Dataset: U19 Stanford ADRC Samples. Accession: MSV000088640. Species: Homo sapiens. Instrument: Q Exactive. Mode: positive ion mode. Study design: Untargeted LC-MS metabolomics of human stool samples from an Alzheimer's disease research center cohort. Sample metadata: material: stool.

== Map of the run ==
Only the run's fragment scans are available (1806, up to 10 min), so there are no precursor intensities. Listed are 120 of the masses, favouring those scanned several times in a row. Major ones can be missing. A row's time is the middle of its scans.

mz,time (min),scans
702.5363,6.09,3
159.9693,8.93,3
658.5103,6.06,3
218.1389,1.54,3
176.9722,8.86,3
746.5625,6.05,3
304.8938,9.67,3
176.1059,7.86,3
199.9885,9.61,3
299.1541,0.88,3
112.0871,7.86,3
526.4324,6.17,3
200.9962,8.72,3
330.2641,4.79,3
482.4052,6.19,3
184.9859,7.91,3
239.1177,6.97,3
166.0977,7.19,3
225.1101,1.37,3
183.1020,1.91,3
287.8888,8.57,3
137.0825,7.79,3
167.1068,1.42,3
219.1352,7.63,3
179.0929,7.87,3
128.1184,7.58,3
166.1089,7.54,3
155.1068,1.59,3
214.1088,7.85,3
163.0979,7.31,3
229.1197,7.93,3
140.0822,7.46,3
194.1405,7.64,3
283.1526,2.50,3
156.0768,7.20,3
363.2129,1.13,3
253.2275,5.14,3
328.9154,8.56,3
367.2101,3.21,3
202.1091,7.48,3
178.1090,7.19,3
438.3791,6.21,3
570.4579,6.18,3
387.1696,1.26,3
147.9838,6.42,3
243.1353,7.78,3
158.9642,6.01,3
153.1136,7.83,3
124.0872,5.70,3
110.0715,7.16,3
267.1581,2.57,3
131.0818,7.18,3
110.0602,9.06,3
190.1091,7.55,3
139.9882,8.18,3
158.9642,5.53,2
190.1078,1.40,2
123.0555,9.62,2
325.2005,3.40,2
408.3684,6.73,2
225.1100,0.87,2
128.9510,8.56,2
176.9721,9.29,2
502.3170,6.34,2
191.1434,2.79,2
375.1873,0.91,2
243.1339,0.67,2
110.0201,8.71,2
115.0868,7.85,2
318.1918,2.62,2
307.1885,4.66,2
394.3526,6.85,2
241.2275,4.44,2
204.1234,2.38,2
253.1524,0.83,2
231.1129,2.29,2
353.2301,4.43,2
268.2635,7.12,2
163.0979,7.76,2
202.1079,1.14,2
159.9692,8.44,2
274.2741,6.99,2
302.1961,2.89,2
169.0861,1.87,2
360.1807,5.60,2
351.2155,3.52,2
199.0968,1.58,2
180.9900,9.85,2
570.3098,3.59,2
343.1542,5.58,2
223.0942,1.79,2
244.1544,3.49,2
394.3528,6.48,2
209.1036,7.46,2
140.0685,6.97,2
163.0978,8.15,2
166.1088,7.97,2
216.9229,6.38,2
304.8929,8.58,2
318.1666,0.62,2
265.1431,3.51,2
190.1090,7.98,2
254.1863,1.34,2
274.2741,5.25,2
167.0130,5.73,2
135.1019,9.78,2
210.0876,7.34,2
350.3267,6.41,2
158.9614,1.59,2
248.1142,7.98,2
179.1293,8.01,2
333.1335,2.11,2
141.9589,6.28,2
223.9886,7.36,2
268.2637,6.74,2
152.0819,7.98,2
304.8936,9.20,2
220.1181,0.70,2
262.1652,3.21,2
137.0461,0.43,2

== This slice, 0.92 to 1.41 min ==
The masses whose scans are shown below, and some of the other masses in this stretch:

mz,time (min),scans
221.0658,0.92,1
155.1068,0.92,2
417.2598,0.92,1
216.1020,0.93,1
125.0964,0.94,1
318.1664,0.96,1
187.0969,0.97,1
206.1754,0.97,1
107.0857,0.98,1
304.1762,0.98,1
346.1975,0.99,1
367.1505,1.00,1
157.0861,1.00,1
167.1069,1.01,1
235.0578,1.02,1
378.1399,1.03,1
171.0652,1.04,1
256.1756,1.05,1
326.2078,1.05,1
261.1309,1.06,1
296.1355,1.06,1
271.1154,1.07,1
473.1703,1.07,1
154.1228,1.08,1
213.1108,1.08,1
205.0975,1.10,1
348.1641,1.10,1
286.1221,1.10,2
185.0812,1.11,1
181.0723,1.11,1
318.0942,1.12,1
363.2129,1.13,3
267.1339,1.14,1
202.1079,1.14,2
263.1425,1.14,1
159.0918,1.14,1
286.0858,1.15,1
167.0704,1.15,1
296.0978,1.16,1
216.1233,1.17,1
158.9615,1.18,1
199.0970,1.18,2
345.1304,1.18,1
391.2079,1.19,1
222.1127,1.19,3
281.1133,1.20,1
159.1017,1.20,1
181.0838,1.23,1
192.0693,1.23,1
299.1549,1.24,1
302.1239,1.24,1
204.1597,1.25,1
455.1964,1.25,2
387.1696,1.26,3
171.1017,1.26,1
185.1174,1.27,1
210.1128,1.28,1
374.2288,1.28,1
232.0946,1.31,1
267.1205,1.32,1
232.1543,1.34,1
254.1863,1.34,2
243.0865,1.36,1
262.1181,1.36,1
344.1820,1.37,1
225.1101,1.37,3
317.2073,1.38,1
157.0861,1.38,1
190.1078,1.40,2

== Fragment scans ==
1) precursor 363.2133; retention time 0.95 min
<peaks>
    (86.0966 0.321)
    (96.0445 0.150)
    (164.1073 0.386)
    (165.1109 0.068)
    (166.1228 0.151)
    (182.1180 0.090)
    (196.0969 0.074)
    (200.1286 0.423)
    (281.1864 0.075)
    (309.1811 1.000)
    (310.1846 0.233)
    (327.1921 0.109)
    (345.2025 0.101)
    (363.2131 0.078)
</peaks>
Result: Likely formula C16H30N2O7 ([M+H]+, ion C16H31N2O7+). (p = 0.98)

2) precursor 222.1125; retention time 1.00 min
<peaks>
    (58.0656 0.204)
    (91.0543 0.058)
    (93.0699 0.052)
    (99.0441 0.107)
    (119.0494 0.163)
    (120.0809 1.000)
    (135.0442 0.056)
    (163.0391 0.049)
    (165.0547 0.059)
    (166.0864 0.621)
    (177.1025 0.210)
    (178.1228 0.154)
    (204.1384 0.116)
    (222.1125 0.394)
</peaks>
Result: C12H15NO3, [M+H]+: CCC(=O)NC(Cc1ccccc1)C(=O)O or an isomer (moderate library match).

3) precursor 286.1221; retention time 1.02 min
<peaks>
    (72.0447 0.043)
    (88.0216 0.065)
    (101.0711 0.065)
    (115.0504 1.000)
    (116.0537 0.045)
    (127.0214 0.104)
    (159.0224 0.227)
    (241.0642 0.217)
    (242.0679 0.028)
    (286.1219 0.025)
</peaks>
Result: Ion formula probably C12H20N3O3S+. (p = 0.52)

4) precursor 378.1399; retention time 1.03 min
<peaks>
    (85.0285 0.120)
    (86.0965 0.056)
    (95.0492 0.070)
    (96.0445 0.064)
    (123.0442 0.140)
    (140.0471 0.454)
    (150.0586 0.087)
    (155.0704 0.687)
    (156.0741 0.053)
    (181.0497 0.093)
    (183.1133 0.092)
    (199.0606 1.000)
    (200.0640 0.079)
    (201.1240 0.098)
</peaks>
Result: [M+NH4]+ of C15H20O10: Glucosyringic acid, COc1cc(C(=O)O)cc(OC)c1OC1OC(CO)C(O)C(O)C1O, or an isomer much like it. (p = 0.91).
Ranked candidates for C15H20O10 [M+NH4]+:
- 39% Glucosyringic acid, COc1cc(C(=O)O)cc(OC)c1OC1OC(CO)C(O)C(O)C1O
- 12% Benzoic acid + 1O, 2MeO, O-Hex, COc1cc(C(=O)OC2OC(CO)C(O)C(O)C2O)cc(OC)c1O
- 49% other

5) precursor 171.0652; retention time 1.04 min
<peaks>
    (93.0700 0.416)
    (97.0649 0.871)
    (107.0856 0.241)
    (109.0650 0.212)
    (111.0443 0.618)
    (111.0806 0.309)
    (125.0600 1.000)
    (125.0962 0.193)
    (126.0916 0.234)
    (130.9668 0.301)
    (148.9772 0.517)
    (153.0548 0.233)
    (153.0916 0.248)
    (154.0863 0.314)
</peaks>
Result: Likely formula C8H10O4 ([M+H]+, ion C8H11O4+). (p = 0.91)

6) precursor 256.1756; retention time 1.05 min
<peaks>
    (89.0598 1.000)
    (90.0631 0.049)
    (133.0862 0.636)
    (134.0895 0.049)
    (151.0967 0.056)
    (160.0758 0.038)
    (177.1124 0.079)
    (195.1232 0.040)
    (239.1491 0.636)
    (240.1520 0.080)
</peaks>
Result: [M+NH4]+ of C10H22O6: pentaethylene glycol, OCCOCCOCCOCCOCCO. (p = 0.91).
Ranked candidates for C10H22O6 [M+NH4]+:
- 91% pentaethylene glycol, OCCOCCOCCOCCOCCO
- 9% other

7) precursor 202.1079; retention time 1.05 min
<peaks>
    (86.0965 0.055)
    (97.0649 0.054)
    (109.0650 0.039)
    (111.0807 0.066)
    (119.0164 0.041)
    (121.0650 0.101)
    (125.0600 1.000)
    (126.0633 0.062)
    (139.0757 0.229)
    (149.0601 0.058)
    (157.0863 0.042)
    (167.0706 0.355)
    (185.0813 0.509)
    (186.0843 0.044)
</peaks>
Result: Ion formula C9H16NO4+; adduct and structure open. (p = 1.00)

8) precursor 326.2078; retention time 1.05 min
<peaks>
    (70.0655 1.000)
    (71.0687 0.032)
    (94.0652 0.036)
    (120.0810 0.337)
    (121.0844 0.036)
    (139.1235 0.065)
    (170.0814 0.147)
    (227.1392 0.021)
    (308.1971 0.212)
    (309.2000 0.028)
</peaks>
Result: Likely formula C16H27N3O4 ([M+H]+, ion C16H28N3O4+). (p = 0.86).
Ranked candidates for C16H27N3O4 [M+H]+:
- 18% Ile-Pro-Pro, CCC(C)C(N)C(=O)N1CCCC1C(=O)N1CCCC1C(=O)O
- 11% Leu-Pro-Pro, CC(C)CC(N)C(=O)N1CCCC1C(=O)N1CCCC1C(=O)O
- 3% Pro-Ile-Pro, CCC(C)C(NC(=O)C1CCCN1)C(=O)N1CCCC1C(=O)O
- 68% other

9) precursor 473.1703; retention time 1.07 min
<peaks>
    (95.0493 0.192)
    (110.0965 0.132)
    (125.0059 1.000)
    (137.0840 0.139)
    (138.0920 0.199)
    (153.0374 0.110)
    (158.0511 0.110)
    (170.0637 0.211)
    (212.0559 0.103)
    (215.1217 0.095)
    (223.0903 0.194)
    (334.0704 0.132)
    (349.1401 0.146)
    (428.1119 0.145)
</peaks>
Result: Neutral losses: C2H7N to 428.1119. By mass alone: 138.0920 C8H12NO+, 110.0965 C7H12N+, 95.0493 C6H7O+. Formula candidates: C19H29N4O8S+ 0.14. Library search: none.

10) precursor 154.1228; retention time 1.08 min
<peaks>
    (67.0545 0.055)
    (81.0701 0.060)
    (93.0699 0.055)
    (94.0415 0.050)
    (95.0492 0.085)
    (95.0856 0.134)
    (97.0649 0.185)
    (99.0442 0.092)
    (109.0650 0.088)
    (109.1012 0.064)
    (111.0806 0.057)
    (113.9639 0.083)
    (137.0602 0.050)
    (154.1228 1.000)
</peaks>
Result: Neutral losses: CH3NO to 109.1012, C2H7N to 109.0650, C3H9N to 95.0492. Likely formula C9H15NO ([M+H]+, ion C9H16NO+). (p = 0.80)

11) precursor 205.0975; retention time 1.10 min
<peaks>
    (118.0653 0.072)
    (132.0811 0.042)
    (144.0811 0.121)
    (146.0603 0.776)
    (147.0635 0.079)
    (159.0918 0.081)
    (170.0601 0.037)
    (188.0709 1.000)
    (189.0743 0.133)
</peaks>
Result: [M+H]+ of Tryptophan (C11H12N2O2); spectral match. NC(Cc1c[nH]c2ccccc12)C(=O)O Alternative with the same formula: O=C(O)CNCc1c[nH]c2ccccc12.

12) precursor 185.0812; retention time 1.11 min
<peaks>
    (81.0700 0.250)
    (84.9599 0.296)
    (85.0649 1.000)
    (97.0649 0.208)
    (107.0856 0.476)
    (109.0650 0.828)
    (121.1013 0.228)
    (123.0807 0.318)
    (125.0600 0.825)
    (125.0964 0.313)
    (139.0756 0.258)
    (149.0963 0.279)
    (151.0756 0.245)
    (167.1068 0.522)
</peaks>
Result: Neutral losses: CH2O2 to 139.0756, C2H4O2 to 125.0600. Likely formula C9H12O4 ([M+H]+, ion C9H13O4+). (p = 0.80)

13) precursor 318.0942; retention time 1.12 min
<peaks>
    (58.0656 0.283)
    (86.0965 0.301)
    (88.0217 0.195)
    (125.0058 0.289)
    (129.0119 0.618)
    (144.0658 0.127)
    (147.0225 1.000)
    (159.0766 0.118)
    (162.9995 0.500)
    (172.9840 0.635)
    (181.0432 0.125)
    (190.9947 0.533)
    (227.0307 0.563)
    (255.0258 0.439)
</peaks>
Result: Neutral losses: C3H9NO2 to 227.0307. By mass alone: 159.0766 C6H11N2O3+, 144.0658 C6H10NO3+, 86.0965 C5H12N+, 58.0656 C3H8N+. Commonly read as 86.0965 (leucine or isoleucine immonium), though other structures fit. Formula candidates: C12H20N3O3S2+ 0.61. Top candidate: [M+H]+ of C12H19N3O3S2. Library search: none.

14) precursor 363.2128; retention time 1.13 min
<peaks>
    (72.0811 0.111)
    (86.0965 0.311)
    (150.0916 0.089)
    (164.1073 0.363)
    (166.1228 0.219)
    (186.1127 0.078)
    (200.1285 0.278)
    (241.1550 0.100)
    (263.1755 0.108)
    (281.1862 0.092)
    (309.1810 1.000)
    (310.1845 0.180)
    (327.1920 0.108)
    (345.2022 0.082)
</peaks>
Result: Likely formula C16H30N2O7 ([M+H]+, ion C16H31N2O7+). (p = 0.97)

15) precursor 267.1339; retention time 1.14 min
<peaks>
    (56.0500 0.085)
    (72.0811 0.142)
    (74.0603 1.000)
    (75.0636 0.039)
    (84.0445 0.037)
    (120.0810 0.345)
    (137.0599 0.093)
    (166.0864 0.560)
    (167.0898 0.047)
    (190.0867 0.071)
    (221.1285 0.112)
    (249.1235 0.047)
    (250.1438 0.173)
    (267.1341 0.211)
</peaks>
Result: [M+H]+ of H-Thr-Phe-OH (C13H18N2O4); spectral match. CC(O)C(N)C(=O)NC(Cc1ccccc1)C(=O)O

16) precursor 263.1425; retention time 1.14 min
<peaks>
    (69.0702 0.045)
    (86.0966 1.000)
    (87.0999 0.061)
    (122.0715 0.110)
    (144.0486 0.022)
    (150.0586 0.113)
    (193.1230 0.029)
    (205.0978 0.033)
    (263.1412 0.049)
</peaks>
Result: [M+H]+ of C11H22N2O3S; probably Leu-met, CSCCC(NC(=O)C(N)CC(C)C)C(=O)O or a near isomer. (p = 0.78).
Ranked candidates for C11H22N2O3S [M+H]+:
- 42% Leu-met, CSCCC(NC(=O)C(N)CC(C)C)C(=O)O
- 8% H-Ile-Met-OH, CCC(C)C(N)C(=O)NC(CCSC)C(=O)O
- 50% other

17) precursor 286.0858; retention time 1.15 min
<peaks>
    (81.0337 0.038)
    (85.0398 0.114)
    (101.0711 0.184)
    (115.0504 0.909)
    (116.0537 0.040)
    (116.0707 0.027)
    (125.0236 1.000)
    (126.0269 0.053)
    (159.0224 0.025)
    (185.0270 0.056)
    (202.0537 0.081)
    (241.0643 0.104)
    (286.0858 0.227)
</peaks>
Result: Ion formula probably C11H16N3O4S+. (p = 0.63)

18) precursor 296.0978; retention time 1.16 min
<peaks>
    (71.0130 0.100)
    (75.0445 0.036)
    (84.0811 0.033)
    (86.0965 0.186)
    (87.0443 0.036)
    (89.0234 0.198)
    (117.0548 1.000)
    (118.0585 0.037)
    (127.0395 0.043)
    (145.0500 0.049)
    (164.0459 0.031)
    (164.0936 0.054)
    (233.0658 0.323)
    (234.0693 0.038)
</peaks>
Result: Ion formula probably C10H18NO9+. (p = 0.51)

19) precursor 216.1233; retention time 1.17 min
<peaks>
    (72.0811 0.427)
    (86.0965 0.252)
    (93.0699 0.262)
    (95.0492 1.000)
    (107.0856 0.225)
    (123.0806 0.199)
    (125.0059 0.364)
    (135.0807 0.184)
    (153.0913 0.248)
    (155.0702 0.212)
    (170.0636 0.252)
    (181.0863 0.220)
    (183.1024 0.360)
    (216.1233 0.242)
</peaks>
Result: Ion formula C10H18NO4+; adduct and structure open. (p = 0.99)

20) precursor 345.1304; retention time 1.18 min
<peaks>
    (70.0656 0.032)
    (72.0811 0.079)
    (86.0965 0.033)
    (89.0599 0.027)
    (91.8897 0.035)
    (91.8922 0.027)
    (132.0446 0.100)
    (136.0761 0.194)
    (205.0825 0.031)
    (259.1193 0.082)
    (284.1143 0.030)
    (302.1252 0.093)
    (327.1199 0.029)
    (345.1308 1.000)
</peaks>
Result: Neutral losses: H2O to 327.1199, HNCO to 302.1252. By mass alone: 136.0761 C8H10NO+, 89.0599 C4H9O2+, 86.0965 C5H12N+, 72.0811 C4H10N+, 70.0656 C4H8N+. Commonly read as 136.0761 (tyrosine immonium), 86.0965 (leucine or isoleucine immonium), 70.0656 (proline immonium), though other structures fit. Formula candidates: C15H25N2O3S2+ 0.45. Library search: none.

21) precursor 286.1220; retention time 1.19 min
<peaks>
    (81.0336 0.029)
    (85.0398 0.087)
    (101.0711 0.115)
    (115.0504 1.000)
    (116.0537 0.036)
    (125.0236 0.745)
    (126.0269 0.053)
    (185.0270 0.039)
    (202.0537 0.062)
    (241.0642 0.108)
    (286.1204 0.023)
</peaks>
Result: C12H20N3O3S+ fits the precursor's mass; [M+H]+ of C12H19N3O3S. Structure not assigned.

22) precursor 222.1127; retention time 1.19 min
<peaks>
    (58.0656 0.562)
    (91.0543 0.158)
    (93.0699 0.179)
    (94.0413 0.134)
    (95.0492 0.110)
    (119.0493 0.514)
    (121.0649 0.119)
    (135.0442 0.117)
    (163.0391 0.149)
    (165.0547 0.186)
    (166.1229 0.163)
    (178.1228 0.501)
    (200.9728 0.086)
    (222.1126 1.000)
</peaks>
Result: Ion formula C12H16NO3+; adduct and structure open. (p = 1.00)

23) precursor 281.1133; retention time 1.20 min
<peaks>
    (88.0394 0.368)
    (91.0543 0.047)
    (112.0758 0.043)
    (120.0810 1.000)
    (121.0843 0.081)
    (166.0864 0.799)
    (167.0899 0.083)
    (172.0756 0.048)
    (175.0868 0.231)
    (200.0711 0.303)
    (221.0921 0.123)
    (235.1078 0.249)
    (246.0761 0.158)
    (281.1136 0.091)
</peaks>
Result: Neutral formula C13H16N2O5 ([M+H]+); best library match Asp-Phe, SMILES NC(CC(=O)O)C(O)=NC(Cc1ccccc1)C(=O)O.

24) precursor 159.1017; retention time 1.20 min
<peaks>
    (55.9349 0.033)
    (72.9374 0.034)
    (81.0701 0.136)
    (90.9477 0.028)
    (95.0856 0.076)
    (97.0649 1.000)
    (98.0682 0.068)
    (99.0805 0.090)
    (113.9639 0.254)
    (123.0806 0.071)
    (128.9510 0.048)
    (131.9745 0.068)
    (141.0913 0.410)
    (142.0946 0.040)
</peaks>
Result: Likely formula C8H14O3 ([M+H]+, ion C8H15O3+). (p = 0.96)

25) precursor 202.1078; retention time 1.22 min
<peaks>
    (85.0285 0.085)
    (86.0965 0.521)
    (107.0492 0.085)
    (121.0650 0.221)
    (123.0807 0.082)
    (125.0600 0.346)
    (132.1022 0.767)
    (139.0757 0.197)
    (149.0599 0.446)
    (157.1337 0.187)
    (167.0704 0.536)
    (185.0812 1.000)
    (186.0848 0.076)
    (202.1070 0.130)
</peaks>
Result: Elutes with scan 12, and together they fit one molecule, C9H12O4, as [M+H]+ there and [M+NH4]+ here. So this ion is probably C9H16NO4+.

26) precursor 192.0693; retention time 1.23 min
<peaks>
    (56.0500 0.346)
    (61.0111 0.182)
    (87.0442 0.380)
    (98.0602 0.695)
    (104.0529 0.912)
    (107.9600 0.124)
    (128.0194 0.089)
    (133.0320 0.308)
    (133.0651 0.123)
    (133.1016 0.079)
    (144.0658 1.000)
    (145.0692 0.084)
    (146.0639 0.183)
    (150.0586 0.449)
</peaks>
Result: Level 3: C7H13NO3S | [M+H]+ | N-acetyl-dl-methionine or isomer | CSCCC(NC(C)=O)C(=O)O The isomer CCCC(=O)NC(CS)C(=O)O fits about as well.

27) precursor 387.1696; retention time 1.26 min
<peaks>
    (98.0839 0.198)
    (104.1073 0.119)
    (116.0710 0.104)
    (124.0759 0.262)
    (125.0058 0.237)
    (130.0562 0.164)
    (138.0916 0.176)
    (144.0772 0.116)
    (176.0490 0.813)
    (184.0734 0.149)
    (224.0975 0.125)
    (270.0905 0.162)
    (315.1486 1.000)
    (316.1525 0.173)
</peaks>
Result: By mass alone: 144.0772 C5H10N3O2+, 138.0916 C8H12NO+, 124.0759 C7H10NO+, 116.0710 C5H10NO2+, 104.1073 C5H14NO+. Formula candidates: C16H27N4O5S+ 0.12. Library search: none.

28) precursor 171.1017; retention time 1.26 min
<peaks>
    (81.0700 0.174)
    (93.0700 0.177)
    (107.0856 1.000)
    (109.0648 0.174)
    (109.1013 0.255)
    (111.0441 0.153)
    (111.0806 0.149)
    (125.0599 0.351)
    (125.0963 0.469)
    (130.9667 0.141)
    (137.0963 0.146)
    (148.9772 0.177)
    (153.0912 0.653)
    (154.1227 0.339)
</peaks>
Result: Likely formula C9H14O3 ([M+H]+, ion C9H15O3+). (p = 0.94)

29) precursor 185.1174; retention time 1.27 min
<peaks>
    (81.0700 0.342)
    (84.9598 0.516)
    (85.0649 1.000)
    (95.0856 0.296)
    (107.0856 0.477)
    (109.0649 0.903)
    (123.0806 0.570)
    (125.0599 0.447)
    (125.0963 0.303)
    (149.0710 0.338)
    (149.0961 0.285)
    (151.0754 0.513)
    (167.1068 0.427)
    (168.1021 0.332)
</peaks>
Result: Likely formula C10H16O3 ([M+H]+, ion C10H17O3+). (p = 0.80)

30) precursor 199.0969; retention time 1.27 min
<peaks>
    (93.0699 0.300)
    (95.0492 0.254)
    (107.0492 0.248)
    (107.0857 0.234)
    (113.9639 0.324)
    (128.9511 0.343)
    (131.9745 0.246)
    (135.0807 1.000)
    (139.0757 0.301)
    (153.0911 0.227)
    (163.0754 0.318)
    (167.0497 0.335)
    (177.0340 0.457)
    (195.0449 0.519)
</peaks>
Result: Neutral losses: 2 H2O to 163.0754, CH2O2 to 153.0911, C2H4O2 to 139.0757, CH2O2 + H2O to 135.0807. Likely formula C10H14O4 ([M+H]+, ion C10H15O4+). (p = 0.88)

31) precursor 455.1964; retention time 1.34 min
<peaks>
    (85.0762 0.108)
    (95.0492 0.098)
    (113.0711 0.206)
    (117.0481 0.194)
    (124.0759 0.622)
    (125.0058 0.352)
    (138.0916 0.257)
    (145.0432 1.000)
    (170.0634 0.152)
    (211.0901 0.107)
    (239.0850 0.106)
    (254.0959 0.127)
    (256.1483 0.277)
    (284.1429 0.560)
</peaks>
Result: By mass alone: 138.0916 C8H12NO+, 124.0759 C7H10NO+, 113.0711 C5H9N2O+, 95.0492 C6H7O+, 85.0762 C4H9N2+. Formula candidates: C20H31N4O6S+ 0.53. Top candidate: [M+H]+ of C20H30N4O6S. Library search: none.

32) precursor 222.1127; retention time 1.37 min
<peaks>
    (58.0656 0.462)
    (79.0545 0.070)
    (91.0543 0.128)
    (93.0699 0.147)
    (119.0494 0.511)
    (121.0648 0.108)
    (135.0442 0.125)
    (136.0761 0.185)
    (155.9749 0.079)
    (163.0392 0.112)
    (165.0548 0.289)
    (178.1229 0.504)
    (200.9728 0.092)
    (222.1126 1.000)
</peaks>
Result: Ion formula C12H16NO3+; adduct and structure open. (p = 1.00)

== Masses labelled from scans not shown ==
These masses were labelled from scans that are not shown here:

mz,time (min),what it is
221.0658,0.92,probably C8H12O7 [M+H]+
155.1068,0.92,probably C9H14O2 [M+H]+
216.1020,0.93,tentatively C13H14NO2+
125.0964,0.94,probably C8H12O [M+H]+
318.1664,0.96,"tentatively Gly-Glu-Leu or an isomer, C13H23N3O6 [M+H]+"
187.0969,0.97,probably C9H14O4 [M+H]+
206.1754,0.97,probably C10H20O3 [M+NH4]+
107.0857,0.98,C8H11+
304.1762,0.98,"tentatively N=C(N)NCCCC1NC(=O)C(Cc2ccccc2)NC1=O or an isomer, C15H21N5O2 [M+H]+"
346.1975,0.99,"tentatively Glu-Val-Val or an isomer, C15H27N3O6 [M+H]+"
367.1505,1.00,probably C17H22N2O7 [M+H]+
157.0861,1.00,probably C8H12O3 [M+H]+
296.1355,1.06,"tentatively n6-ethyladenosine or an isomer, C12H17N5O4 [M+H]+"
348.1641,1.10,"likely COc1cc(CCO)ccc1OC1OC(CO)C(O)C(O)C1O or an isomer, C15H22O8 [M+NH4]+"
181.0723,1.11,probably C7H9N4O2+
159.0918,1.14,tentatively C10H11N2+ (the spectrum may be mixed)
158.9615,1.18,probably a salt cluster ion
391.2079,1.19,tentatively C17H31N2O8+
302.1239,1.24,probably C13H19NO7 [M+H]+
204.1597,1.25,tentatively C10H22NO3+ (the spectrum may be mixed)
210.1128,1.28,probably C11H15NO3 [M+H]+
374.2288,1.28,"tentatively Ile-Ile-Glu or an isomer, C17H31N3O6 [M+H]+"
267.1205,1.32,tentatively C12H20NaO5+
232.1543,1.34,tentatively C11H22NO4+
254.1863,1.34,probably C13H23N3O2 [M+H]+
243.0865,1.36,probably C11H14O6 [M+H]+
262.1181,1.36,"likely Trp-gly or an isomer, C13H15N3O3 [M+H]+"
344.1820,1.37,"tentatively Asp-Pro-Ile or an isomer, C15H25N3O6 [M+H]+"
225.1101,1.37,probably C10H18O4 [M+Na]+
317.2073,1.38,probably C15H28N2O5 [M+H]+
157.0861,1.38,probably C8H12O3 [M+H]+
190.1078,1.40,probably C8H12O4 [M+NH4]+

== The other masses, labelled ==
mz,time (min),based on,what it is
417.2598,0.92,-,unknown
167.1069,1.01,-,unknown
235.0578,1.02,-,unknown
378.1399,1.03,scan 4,"Glucosyringic acid or an isomer, C15H20O10 [M+NH4]+"
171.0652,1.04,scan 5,probably C8H10O4 [M+H]+
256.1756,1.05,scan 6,"pentaethylene glycol, C10H22O6 [M+NH4]+, usually a lab contaminant"
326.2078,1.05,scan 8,probably C16H27N3O4 [M+H]+
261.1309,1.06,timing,"probably [M+Na]+ of the molecule that gives 256.1756 (pentaethylene glycol), usually a lab contaminant"
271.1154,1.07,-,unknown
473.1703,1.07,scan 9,unknown
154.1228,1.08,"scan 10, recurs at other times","probably C9H15NO [M+H]+ (perhaps background, or a peak's tail)"
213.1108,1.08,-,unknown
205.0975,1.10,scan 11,"putatively Tryptophan or an isomer, C11H12N2O2 [M+H]+"
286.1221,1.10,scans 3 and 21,probably C12H19N3O3S [M+H]+
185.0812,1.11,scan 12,probably C9H12O4 [M+H]+
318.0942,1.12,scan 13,unknown
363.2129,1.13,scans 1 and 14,probably C16H30N2O7 [M+H]+
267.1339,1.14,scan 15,"putatively H-Thr-Phe-OH, C13H18N2O4 [M+H]+"
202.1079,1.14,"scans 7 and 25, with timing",probably [M+NH4]+ of the molecule that gives 185.0812 (C9H12O4)
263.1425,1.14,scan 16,"likely Leu-met or an isomer, C11H22N2O3S [M+H]+"
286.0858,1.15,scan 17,tentatively C11H16N3O4S+
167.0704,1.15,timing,probably [M+H-H2O]+ of the molecule that gives 185.0812 (C9H12O4)
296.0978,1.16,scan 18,tentatively C10H18NO9+
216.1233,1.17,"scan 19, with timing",probably [M+NH4]+ of the molecule that gives 199.0970 (C10H14O4)
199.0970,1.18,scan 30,probably C10H14O4 [M+H]+
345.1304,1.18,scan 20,unknown
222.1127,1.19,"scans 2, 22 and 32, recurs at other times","tentatively CCC(=O)NC(Cc1ccccc1)C(=O)O or an isomer, C12H15NO3 [M+H]+ (perhaps background, or a peak's tail)"
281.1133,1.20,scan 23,"putatively Asp-Phe, C13H16N2O5 [M+H]+"
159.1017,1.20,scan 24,probably C8H14O3 [M+H]+
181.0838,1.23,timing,probably [M+Na]+ of the molecule that gives 159.1017 (C8H14O3)
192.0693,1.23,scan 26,"tentatively N-acetyl-dl-methionine or an isomer, C7H13NO3S [M+H]+"
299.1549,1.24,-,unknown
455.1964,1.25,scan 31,unknown
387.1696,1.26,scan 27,unknown
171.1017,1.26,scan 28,probably C9H14O3 [M+H]+
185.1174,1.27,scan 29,probably C10H16O3 [M+H]+
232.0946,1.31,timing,probably [M+Na]+ of the molecule that gives 210.1128 (C11H15NO3)

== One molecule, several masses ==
- At 1.05 min, 2 masses probably come from one molecule, pentaethylene glycol (C10H22O6), usually a lab contaminant: 256.1756 [M+NH4]+ and 261.1309 [M+Na]+.
- At 1.11 min, 3 masses probably come from one molecule, C9H12O4: 185.0812 [M+H]+, 202.1079 [M+NH4]+ and 167.0704 [M+H-H2O]+.
- At 1.18 min, 2 masses probably come from one molecule, C10H14O4: 199.0970 [M+H]+ and 216.1233 [M+NH4]+.
- At 1.20 min, 2 masses probably come from one molecule, C8H14O3: 159.1017 [M+H]+ and 181.0838 [M+Na]+.
- At 1.28 min, 2 masses probably come from one molecule, C11H15NO3: 210.1128 [M+H]+ and 232.0946 [M+Na]+.